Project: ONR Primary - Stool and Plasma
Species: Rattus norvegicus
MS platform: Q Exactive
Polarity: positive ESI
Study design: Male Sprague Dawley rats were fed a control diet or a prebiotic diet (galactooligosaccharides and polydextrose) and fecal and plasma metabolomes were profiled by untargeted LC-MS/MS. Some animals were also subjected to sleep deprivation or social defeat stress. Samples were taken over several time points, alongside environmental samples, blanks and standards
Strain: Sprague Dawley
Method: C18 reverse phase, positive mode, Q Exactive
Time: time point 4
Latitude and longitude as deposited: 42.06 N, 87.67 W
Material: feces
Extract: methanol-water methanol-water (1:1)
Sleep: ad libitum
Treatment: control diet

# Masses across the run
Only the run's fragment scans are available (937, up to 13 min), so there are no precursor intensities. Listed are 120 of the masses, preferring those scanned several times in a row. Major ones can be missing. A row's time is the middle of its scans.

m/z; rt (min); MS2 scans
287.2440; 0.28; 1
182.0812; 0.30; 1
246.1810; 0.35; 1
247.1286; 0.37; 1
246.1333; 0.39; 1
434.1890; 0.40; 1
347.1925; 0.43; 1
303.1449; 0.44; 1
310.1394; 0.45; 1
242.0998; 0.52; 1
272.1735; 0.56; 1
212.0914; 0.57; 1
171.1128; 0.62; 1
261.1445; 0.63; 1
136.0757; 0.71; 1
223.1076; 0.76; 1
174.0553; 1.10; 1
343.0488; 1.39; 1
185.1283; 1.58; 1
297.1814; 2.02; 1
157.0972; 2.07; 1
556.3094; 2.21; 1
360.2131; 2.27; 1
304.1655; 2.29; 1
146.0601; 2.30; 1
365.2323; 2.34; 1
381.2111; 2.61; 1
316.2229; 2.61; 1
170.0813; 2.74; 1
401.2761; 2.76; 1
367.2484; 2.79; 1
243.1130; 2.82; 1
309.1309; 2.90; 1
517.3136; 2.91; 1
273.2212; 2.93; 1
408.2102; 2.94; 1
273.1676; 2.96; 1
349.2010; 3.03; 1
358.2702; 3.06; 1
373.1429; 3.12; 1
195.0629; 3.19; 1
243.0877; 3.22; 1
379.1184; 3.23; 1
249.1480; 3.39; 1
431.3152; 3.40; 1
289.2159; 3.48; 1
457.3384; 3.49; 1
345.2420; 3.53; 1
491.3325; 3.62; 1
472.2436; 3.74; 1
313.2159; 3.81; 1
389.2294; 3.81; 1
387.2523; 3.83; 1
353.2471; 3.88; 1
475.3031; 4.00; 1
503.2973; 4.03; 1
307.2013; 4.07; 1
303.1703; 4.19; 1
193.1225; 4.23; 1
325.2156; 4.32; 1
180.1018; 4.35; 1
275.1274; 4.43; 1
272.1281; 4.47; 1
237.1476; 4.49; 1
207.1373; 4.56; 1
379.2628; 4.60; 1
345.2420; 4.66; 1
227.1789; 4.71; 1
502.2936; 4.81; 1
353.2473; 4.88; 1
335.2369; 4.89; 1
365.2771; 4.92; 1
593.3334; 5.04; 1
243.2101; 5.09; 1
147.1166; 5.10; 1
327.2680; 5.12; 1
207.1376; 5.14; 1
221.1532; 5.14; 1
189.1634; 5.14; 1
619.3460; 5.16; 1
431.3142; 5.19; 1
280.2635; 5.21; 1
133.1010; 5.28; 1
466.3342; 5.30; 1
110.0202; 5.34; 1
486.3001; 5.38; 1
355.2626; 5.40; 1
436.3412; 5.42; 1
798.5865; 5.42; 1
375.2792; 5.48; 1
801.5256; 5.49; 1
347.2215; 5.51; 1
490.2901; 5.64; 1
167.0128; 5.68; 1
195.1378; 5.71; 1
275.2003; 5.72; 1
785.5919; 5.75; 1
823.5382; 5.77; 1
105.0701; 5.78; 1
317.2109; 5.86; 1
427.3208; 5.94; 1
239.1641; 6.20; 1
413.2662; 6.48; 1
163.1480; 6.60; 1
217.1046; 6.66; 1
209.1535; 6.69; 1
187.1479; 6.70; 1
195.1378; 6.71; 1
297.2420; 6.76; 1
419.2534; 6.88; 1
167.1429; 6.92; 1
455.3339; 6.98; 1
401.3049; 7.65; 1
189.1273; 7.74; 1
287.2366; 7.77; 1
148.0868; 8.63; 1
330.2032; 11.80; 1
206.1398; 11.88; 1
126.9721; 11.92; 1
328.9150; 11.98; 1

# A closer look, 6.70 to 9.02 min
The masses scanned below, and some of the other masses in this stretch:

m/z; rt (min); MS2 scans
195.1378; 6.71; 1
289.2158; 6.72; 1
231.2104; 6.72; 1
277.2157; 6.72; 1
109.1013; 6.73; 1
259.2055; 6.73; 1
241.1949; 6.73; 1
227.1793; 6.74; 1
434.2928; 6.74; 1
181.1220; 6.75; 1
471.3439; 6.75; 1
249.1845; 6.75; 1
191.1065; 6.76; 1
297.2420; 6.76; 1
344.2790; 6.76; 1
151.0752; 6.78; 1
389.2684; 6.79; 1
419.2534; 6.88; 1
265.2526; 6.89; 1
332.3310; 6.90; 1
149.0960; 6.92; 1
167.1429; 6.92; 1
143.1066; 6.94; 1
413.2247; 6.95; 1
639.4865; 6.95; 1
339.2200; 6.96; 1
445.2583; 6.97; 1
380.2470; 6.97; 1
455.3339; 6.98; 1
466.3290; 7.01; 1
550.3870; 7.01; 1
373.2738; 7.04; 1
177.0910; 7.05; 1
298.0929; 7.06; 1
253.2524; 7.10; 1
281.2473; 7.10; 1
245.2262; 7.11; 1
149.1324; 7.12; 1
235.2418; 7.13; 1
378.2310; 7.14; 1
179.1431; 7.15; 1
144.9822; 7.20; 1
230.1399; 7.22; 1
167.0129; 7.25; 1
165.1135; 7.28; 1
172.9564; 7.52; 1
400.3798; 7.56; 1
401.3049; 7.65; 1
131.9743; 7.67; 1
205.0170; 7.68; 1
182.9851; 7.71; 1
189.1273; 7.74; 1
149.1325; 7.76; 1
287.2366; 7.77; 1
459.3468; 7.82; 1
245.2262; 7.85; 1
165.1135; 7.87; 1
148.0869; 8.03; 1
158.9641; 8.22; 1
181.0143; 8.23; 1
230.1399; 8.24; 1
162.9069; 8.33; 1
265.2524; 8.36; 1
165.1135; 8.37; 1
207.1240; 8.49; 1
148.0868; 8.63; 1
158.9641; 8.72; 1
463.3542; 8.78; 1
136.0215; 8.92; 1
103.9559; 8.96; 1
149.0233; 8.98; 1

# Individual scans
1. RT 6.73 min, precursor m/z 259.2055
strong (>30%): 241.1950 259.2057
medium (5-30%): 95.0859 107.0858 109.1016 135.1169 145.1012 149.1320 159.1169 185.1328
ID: Composition C18H27O+; not identified further. Estimated probability 1.00.
Fragment ions: 259.2057 C18H27O+ (precursor); 241.1950 C18H25+ (loss of H2O); 185.1328 C14H17+ (loss of C4H10O); 159.1169 C12H15+; 149.1320 C11H17+; 145.1012 C11H13+; 135.1169 C10H15+; 109.1016 C8H13+; 107.0858 C8H11+; 95.0859 C7H11+

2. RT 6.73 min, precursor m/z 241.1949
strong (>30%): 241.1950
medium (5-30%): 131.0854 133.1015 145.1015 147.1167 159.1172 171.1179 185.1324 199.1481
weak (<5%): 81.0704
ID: Composition C18H25+; not identified further. Estimated probability 1.00.
Fragment ions: 241.1950 C18H25+ (precursor); 199.1481 C15H19+ (loss of C3H6); 185.1324 C14H17+ (loss of C4H8); 171.1179 C13H15+ (loss of C5H10); 159.1172 C12H15+ (loss of C6H10); 147.1167 C11H15+ (loss of C7H10); 145.1015 C11H13+ (loss of C7H12); 133.1015 C10H13+; 131.0854 C10H11+; 81.0704 C6H9+

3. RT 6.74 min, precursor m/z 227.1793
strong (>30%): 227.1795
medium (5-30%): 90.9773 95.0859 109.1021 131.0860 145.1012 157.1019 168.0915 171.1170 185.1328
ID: Composition C17H23+; not identified further. Estimated probability 0.98.
Structure candidates, most likely first: 1,1,4a,6-tetramethyl-3,4,9,9a-tetrahydro-2H-fluoren-9-ol, Cc1ccc2c(c1)C1(C)CCCC(C)(C)C1C2O as [M+H-H2O]+: 12%; heptadeca-1,7,9-trien-11,13-diyne, C=CCCCCC=CC=CC#CC#CCCC as [M+H]+: 5%; other: 83%
Fragment ions: 227.1795 C17H23+ (precursor); 185.1328 C14H17+ (loss of C3H6); 171.1170 C13H15+ (loss of C4H8); 157.1019 C12H13+ (loss of C5H10); 145.1012 C11H13+ (loss of C6H10); 131.0860 C10H11+ (loss of C7H12); 109.1021 C8H13+; 95.0859 C7H11+

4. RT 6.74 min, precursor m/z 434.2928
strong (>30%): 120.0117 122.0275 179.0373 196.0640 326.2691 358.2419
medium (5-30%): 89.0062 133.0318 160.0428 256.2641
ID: Ion C22H44NO5S+, likely [M+H]+ of C22H43NO5S; structure open. Estimated probability 0.98.
Structure candidates for C22H43NO5S [M+H]+, most likely first: CCCCCCCCCCCCCCCC(=O)NC(CSCC(O)CO)C(=O)O: 50%; CCCCCCCCCCCCCCCC(=O)NC(CSC(CO)CO)C(=O)O: 9%; other: 41%
Fragment ions: 358.2419 C19H36NO3S+ (loss of C3H8O2); 326.2691 C19H36NO3+; 256.2641 C16H34NO+; 196.0640 C6H14NO4S+; 179.0373 C6H11O4S+; 160.0428 C6H10NO2S+; 133.0318 C5H9O2S+; 122.0275 C3H8NO2S+; 120.0117 C3H6NO2S+; 89.0062 C3H5OS+

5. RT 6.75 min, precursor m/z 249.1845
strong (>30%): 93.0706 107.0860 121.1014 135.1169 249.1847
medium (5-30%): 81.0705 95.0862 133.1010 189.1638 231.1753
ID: Composition C16H25O2+; not identified further. Estimated probability 1.00.
Fragment ions: 249.1847 C16H25O2+ (precursor); 231.1753 C16H23O+ (loss of H2O); 189.1638 C14H21+ (loss of C2H4O2); 135.1169 C10H15+; 133.1010 C10H13+; 121.1014 C9H13+; 107.0860 C8H11+; 95.0862 C7H11+; 93.0706 C7H9+; 81.0705 C6H9+

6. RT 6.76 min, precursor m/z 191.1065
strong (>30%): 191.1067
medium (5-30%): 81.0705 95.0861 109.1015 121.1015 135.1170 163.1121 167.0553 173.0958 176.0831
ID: Composition C12H15O2+; not identified further. Estimated probability 1.00.
Fragment ions: 191.1067 C12H15O2+ (precursor); 176.0831 C11H12O2+•; 173.0958 C12H13O+ (loss of H2O); 163.1121 C11H15O+ (loss of CO); 135.1170 C10H15+ (loss of C2O2); 121.1015 C9H13+ (loss of C3H2O2); 109.1015 C8H13+ (loss of C4H2O2); 95.0861 C7H11+ (loss of C5H4O2); 81.0705 C6H9+

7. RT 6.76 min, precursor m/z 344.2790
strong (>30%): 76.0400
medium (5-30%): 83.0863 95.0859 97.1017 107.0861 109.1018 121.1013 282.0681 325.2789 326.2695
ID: Composition C19H38NO4+; not identified further. Estimated probability 1.00.
Fragment ions: 326.2695 C19H36NO3+ (loss of H2O); 121.1013 C9H13+; 109.1018 C8H13+; 107.0861 C8H11+; 97.1017 C7H13+; 95.0859 C7H11+; 83.0863 C6H11+; 76.0400 C2H6NO2+

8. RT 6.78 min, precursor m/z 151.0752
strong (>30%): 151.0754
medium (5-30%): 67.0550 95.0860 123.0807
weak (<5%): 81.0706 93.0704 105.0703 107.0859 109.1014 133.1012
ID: Ion C9H11O2+, likely [M+H]+ of C9H10O2; structure open. Estimated probability 0.71.
Structure candidates for C9H10O2 [M+H]+, most likely first: 2-Ethyl-4-(2-furanyl)-2-propenal, CCC(C=O)=Cc1ccco1: 12%; 2-methyl-3-(3-methylfuran-2-yl)prop-2-enal, CC(C=O)=Cc1occc1C: 6%; other: 82%
Fragment ions: 151.0754 C9H11O2+ (precursor); 123.0807 C8H11O+ (loss of CO); 107.0859 C8H11+ (loss of CO2); 105.0703 C8H9+ (loss of CH2O2); 95.0860 C7H11+ (loss of C2O2); 93.0704 C7H9+ (loss of C2H2O2); 81.0706 C6H9+ (loss of C3H2O2); 67.0550 C5H7+ (loss of C4H4O2)

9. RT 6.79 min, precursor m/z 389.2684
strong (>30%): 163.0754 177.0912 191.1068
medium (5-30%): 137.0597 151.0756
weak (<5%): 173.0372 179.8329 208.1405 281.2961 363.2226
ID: Composition C24H37O4+; not identified further. Estimated probability 0.96.
Fragment ions: 191.1068 C12H15O2+; 177.0912 C11H13O2+; 163.0754 C10H11O2+; 151.0756 C9H11O2+; 137.0597 C8H9O2+

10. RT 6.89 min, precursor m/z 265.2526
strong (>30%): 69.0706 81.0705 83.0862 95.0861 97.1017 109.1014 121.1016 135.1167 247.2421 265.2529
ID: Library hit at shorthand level: FA 18:1 | C18H34O2 | [M+H-H2O]+.
Fragment ions: 265.2529 C18H33O+ (precursor); 247.2421 C18H31+ (loss of H2O); 135.1167 C10H15+; 121.1016 C9H13+; 109.1014 C8H13+; 97.1017 C7H13+; 95.0861 C7H11+; 83.0862 C6H11+; 81.0705 C6H9+; 69.0706 C5H9+

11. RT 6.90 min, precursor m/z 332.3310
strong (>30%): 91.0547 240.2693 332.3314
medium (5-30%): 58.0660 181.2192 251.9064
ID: [M]+ of C23H42N: Benzyl-dimethyl-tetradecylammonium, CCCCCCCCCCCCCC[N+](C)(C)Cc1ccccc1, or an isomer much like it. Estimated probability 0.95.
Fragment ions: 332.3314 C23H42N+ (precursor); 240.2693 C16H34N+ (loss of C7H8); 91.0547 C7H7+; 58.0660 C3H8N+

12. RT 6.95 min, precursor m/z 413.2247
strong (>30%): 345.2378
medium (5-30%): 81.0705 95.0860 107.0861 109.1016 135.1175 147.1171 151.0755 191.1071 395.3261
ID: Low-mass fragments fit 147.1171 C11H15+, 135.1175 C10H15+, 109.1016 C8H13+, 107.0861 C8H11+, 95.0860 C7H11+, 81.0705 C6H9+. Formula candidates: C24H33N2O2S+ 0.40.

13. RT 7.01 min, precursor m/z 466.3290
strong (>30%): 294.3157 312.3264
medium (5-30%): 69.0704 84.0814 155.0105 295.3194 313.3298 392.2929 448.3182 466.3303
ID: Ion C23H49NO6P+, likely [M+H]+ of C23H48NO6P; structure open. Estimated probability 0.96.
Structure candidates for C23H48NO6P [M+H]+, most likely first: CCCCCCCCC=CCCCCCCCCNCCOP(=O)(O)OCC(O)CO (in silico): 9%; other: 91%
Fragment ions: 466.3303 C23H49NO6P+ (precursor); 448.3182 C23H47NO5P+ (loss of H2O); 392.2929 C20H43NO4P+ (loss of C3H6O2); 312.3264 C20H42NO+; 294.3157 C20H40N+; 155.0105 C3H8O5P+; 84.0814 C5H10N+; 69.0704 C5H9+

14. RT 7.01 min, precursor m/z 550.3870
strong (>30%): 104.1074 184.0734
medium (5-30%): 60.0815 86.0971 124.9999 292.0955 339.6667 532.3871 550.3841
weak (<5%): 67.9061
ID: [M+H]+ of LPC 20:1, C28H56NO7P (rule-based lipid annotation).
Fragment ions: 550.3841 C28H57NO7P+ (precursor); 292.0955 C11H19NO6P+; 184.0734 C5H15NO4P+; 124.9999 C2H6O4P+; 104.1074 C5H14NO+; 86.0971 C5H12N+; 60.0815 C3H10N+

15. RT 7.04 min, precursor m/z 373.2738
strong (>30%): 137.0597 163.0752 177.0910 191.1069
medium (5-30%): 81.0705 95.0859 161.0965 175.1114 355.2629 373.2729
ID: Composition C24H37O3+; not identified further. Estimated probability 0.99.
Fragment ions: 373.2729 C24H37O3+ (precursor); 355.2629 C24H35O2+ (loss of H2O); 191.1069 C12H15O2+; 177.0910 C11H13O2+; 175.1114 C12H15O+; 163.0752 C10H11O2+; 161.0965 C11H13O+; 137.0597 C8H9O2+; 95.0859 C7H11+; 81.0705 C6H9+

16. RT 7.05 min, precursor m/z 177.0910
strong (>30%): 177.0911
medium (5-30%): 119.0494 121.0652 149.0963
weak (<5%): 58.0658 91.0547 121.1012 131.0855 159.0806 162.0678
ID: Composition C11H13O2+; not identified further. Estimated probability 1.00.
Fragment ions: 177.0911 C11H13O2+ (precursor); 162.0678 C10H10O2+•; 159.0806 C11H11O+ (loss of H2O); 149.0963 C10H13O+ (loss of CO); 131.0855 C10H11+ (loss of CH2O2); 121.1012 C9H13+ (loss of C2O2); 121.0652 C8H9O+ (loss of C3H4O); 119.0494 C8H7O+ (loss of C3H6O); 91.0547 C7H7+ (loss of C4H6O2)

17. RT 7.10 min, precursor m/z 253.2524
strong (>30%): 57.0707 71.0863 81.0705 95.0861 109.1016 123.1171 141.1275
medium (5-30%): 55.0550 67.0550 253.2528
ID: Composition C17H33O+; not identified further. Estimated probability 1.00. Class: Fatty Acyls.
Fragment ions: 253.2528 C17H33O+ (precursor); 141.1275 C9H17O+; 123.1171 C9H15+; 109.1016 C8H13+; 95.0861 C7H11+; 81.0705 C6H9+; 71.0863 C5H11+; 67.0550 C5H7+; 57.0707 C4H9+; 55.0550 C4H7+

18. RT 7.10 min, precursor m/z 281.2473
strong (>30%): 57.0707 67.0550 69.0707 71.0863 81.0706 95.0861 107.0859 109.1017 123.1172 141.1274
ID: Composition C18H33O2+; not identified further. Estimated probability 1.00.
Fragment ions: 141.1274 C9H17O+; 123.1172 C9H15+; 109.1017 C8H13+; 107.0859 C8H11+; 95.0861 C7H11+; 81.0706 C6H9+; 71.0863 C5H11+; 69.0707 C5H9+; 67.0550 C5H7+; 57.0707 C4H9+

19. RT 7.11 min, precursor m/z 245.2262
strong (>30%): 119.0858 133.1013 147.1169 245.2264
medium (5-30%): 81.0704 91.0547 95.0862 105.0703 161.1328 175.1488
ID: Composition C18H29+; not identified further. Estimated probability 1.00.
Fragment ions: 245.2264 C18H29+ (precursor); 175.1488 C13H19+ (loss of C5H10); 161.1328 C12H17+ (loss of C6H12); 147.1169 C11H15+ (loss of C7H14); 133.1013 C10H13+; 119.0858 C9H11+; 105.0703 C8H9+; 95.0862 C7H11+; 91.0547 C7H7+; 81.0704 C6H9+

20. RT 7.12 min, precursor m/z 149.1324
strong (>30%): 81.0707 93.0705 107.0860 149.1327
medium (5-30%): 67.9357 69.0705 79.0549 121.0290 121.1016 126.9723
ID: Composition C11H17+; not identified further. Estimated probability 1.00.
Fragment ions: 149.1327 C11H17+ (precursor); 121.1016 C9H13+ (loss of C2H4); 107.0860 C8H11+ (loss of C3H6); 93.0705 C7H9+ (loss of C4H8); 81.0707 C6H9+ (loss of C5H8); 79.0549 C6H7+ (loss of C5H10); 69.0705 C5H9+ (loss of C6H8)

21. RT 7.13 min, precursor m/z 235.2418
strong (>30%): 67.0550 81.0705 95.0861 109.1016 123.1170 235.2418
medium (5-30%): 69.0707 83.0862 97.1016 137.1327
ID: Composition C17H31+; not identified further. Estimated probability 1.00.
Structure candidates, most likely first: heptadeca-8,10-dien-7-ol, CCCCCCC=CC=CC(O)CCCCCC as [M+H-H2O]+: 12%; heptadeca-9,11-dien-8-ol, CCCCCC=CC=CC(O)CCCCCCC as [M+H-H2O]+: 12%; heptadeca-7,9-dien-6-ol, CCCCCCCC=CC=CC(O)CCCCC as [M+H-H2O]+: 12%; 3Z,6Z,9Z-Heptadecatriene, CCC=CCC=CCC=CCCCCCCC as [M+H]+: 8%; other: 56%
Fragment ions: 235.2418 C17H31+ (precursor); 137.1327 C10H17+ (loss of C7H14); 123.1170 C9H15+; 109.1016 C8H13+; 97.1016 C7H13+; 95.0861 C7H11+; 83.0862 C6H11+; 81.0705 C6H9+; 69.0707 C5H9+; 67.0550 C5H7+

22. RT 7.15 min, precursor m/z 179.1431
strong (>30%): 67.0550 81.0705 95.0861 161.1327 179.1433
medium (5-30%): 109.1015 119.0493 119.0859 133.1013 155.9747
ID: Composition C12H19O+; not identified further. Estimated probability 1.00.
Fragment ions: 179.1433 C12H19O+ (precursor); 161.1327 C12H17+ (loss of H2O); 133.1013 C10H13+ (loss of C2H6O); 119.0859 C9H11+ (loss of C3H8O); 109.1015 C8H13+ (loss of C4H6O); 95.0861 C7H11+ (loss of C5H8O); 81.0705 C6H9+ (loss of C6H10O); 67.0550 C5H7+

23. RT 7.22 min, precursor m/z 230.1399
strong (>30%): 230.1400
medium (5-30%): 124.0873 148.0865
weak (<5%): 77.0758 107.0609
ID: Composition C12H16N5+; not identified further. Estimated probability 0.95.
Fragment ions: 230.1400 C12H16N5+ (precursor); 148.0865 C8H10N3+ (loss of C4H6N2); 124.0873 C6H10N3+; 107.0609 C6H7N2+

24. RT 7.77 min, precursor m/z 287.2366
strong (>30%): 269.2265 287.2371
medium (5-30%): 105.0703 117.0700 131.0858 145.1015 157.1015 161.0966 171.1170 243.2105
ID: Composition C20H31O+; not identified further. Estimated probability 1.00.
Fragment ions: 287.2371 C20H31O+ (precursor); 269.2265 C20H29+ (loss of H2O); 243.2105 C18H27+ (loss of C2H4O); 171.1170 C13H15+; 161.0966 C11H13O+; 157.1015 C12H13+; 145.1015 C11H13+; 131.0858 C10H11+; 117.0700 C9H9+; 105.0703 C8H9+

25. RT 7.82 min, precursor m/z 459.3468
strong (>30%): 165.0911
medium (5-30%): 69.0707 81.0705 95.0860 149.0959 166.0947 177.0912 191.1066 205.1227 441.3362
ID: Composition C29H47O4+; not identified further. Estimated probability 1.00. Class: Prenol lipids.
Fragment ions: 441.3362 C29H45O3+ (loss of H2O); 205.1227 C13H17O2+; 191.1066 C12H15O2+; 177.0912 C11H13O2+; 165.0911 C10H13O2+; 149.0959 C10H13O+; 95.0860 C7H11+; 81.0705 C6H9+; 69.0707 C5H9+

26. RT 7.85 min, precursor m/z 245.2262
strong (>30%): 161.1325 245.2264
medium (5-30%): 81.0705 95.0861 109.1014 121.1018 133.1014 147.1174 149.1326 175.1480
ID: Composition C18H29+; not identified further. Estimated probability 1.00.
Fragment ions: 245.2264 C18H29+ (precursor); 175.1480 C13H19+ (loss of C5H10); 161.1325 C12H17+ (loss of C6H12); 149.1326 C11H17+ (loss of C7H12); 147.1174 C11H15+ (loss of C7H14); 133.1014 C10H13+; 121.1018 C9H13+; 109.1014 C8H13+; 95.0861 C7H11+; 81.0705 C6H9+

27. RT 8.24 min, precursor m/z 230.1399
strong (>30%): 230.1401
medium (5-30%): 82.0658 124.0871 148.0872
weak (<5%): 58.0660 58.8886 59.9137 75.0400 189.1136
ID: Composition C12H16N5+; not identified further. Estimated probability 0.99. Class: Diazines.
Fragment ions: 230.1401 C12H16N5+ (precursor); 189.1136 C10H13N4+ (loss of C2H3N); 148.0872 C8H10N3+ (loss of C4H6N2); 124.0871 C6H10N3+; 82.0658 C5H8N+; 58.0660 C3H8N+

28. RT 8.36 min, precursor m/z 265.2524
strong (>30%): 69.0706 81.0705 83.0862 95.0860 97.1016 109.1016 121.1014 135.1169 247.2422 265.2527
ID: Ion C18H33O+, likely [M+H-H2O]+ of C18H34O2; structure open. Estimated probability 0.93. Class: Fatty Acyls.
Fragment ions: 265.2527 C18H33O+ (precursor); 247.2422 C18H31+ (loss of H2O); 135.1169 C10H15+; 121.1014 C9H13+; 109.1016 C8H13+; 97.1016 C7H13+; 95.0860 C7H11+; 83.0862 C6H11+; 81.0705 C6H9+; 69.0706 C5H9+

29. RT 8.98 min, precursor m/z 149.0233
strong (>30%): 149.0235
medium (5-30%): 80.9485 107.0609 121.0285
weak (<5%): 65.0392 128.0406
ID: Composition C8H5O3+; not identified further. Estimated probability 1.00.
Fragment ions: 149.0235 C8H5O3+ (precursor); 121.0285 C7H5O2+ (loss of CO); 65.0392 C5H5+ (loss of C3O3)

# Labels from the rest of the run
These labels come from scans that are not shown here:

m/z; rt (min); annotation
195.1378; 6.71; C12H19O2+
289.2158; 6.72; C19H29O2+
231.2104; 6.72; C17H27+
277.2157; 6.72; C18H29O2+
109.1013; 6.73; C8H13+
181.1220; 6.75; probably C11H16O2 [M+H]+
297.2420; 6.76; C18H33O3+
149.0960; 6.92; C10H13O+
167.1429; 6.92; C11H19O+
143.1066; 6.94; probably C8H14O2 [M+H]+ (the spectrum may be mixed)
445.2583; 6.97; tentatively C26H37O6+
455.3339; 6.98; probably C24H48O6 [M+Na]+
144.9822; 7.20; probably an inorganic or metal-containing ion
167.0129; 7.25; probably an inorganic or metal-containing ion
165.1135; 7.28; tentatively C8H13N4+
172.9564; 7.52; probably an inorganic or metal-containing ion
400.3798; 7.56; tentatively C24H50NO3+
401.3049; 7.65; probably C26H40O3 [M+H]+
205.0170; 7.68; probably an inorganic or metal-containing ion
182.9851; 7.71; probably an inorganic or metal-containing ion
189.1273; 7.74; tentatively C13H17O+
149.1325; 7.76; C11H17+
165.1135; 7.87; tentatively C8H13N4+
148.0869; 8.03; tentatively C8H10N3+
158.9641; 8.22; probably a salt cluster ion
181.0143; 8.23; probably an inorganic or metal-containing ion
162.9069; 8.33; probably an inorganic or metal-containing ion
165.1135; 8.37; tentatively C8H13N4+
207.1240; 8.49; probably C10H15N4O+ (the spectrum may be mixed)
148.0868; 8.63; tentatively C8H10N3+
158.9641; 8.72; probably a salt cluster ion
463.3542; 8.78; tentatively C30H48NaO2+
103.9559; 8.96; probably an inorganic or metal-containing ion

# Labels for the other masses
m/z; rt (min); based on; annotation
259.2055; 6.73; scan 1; C18H27O+
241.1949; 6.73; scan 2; C18H25+
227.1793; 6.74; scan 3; C17H23+
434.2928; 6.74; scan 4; probably C22H43NO5S [M+H]+
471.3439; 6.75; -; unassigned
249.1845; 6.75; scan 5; C16H25O2+
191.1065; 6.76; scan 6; C12H15O2+
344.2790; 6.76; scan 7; C19H38NO4+
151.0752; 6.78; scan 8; probably C9H10O2 [M+H]+
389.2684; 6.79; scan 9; C24H37O4+
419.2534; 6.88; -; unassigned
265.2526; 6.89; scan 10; putatively FA 18:1, C18H34O2 [M+H-H2O]+
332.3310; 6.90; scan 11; Benzyl-dimethyl-tetradecylammonium or an isomer, C23H42N [M]+, usually a lab contaminant
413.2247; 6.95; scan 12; unassigned
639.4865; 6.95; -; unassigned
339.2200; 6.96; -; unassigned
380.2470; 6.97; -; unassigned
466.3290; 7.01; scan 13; probably C23H48NO6P [M+H]+
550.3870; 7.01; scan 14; LPC 20:1, C28H56NO7P [M+H]+
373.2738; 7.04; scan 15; C24H37O3+
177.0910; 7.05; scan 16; C11H13O2+
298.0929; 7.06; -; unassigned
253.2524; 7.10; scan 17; C17H33O+
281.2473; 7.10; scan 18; C18H33O2+
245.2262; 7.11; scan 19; C18H29+
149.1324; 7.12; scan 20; C11H17+
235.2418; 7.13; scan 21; C17H31+
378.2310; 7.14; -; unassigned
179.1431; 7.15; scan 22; C12H19O+
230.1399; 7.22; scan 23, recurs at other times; C12H16N5+ (perhaps background, or a peak's tail)
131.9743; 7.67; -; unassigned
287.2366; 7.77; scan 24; C20H31O+
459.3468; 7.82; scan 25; C29H47O4+
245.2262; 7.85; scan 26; C18H29+
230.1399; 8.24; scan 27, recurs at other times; C12H16N5+ (perhaps background, or a peak's tail)
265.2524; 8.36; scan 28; probably C18H34O2 [M+H-H2O]+
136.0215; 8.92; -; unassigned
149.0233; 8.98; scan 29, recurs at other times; C8H5O3+ (perhaps background, or a peak's tail)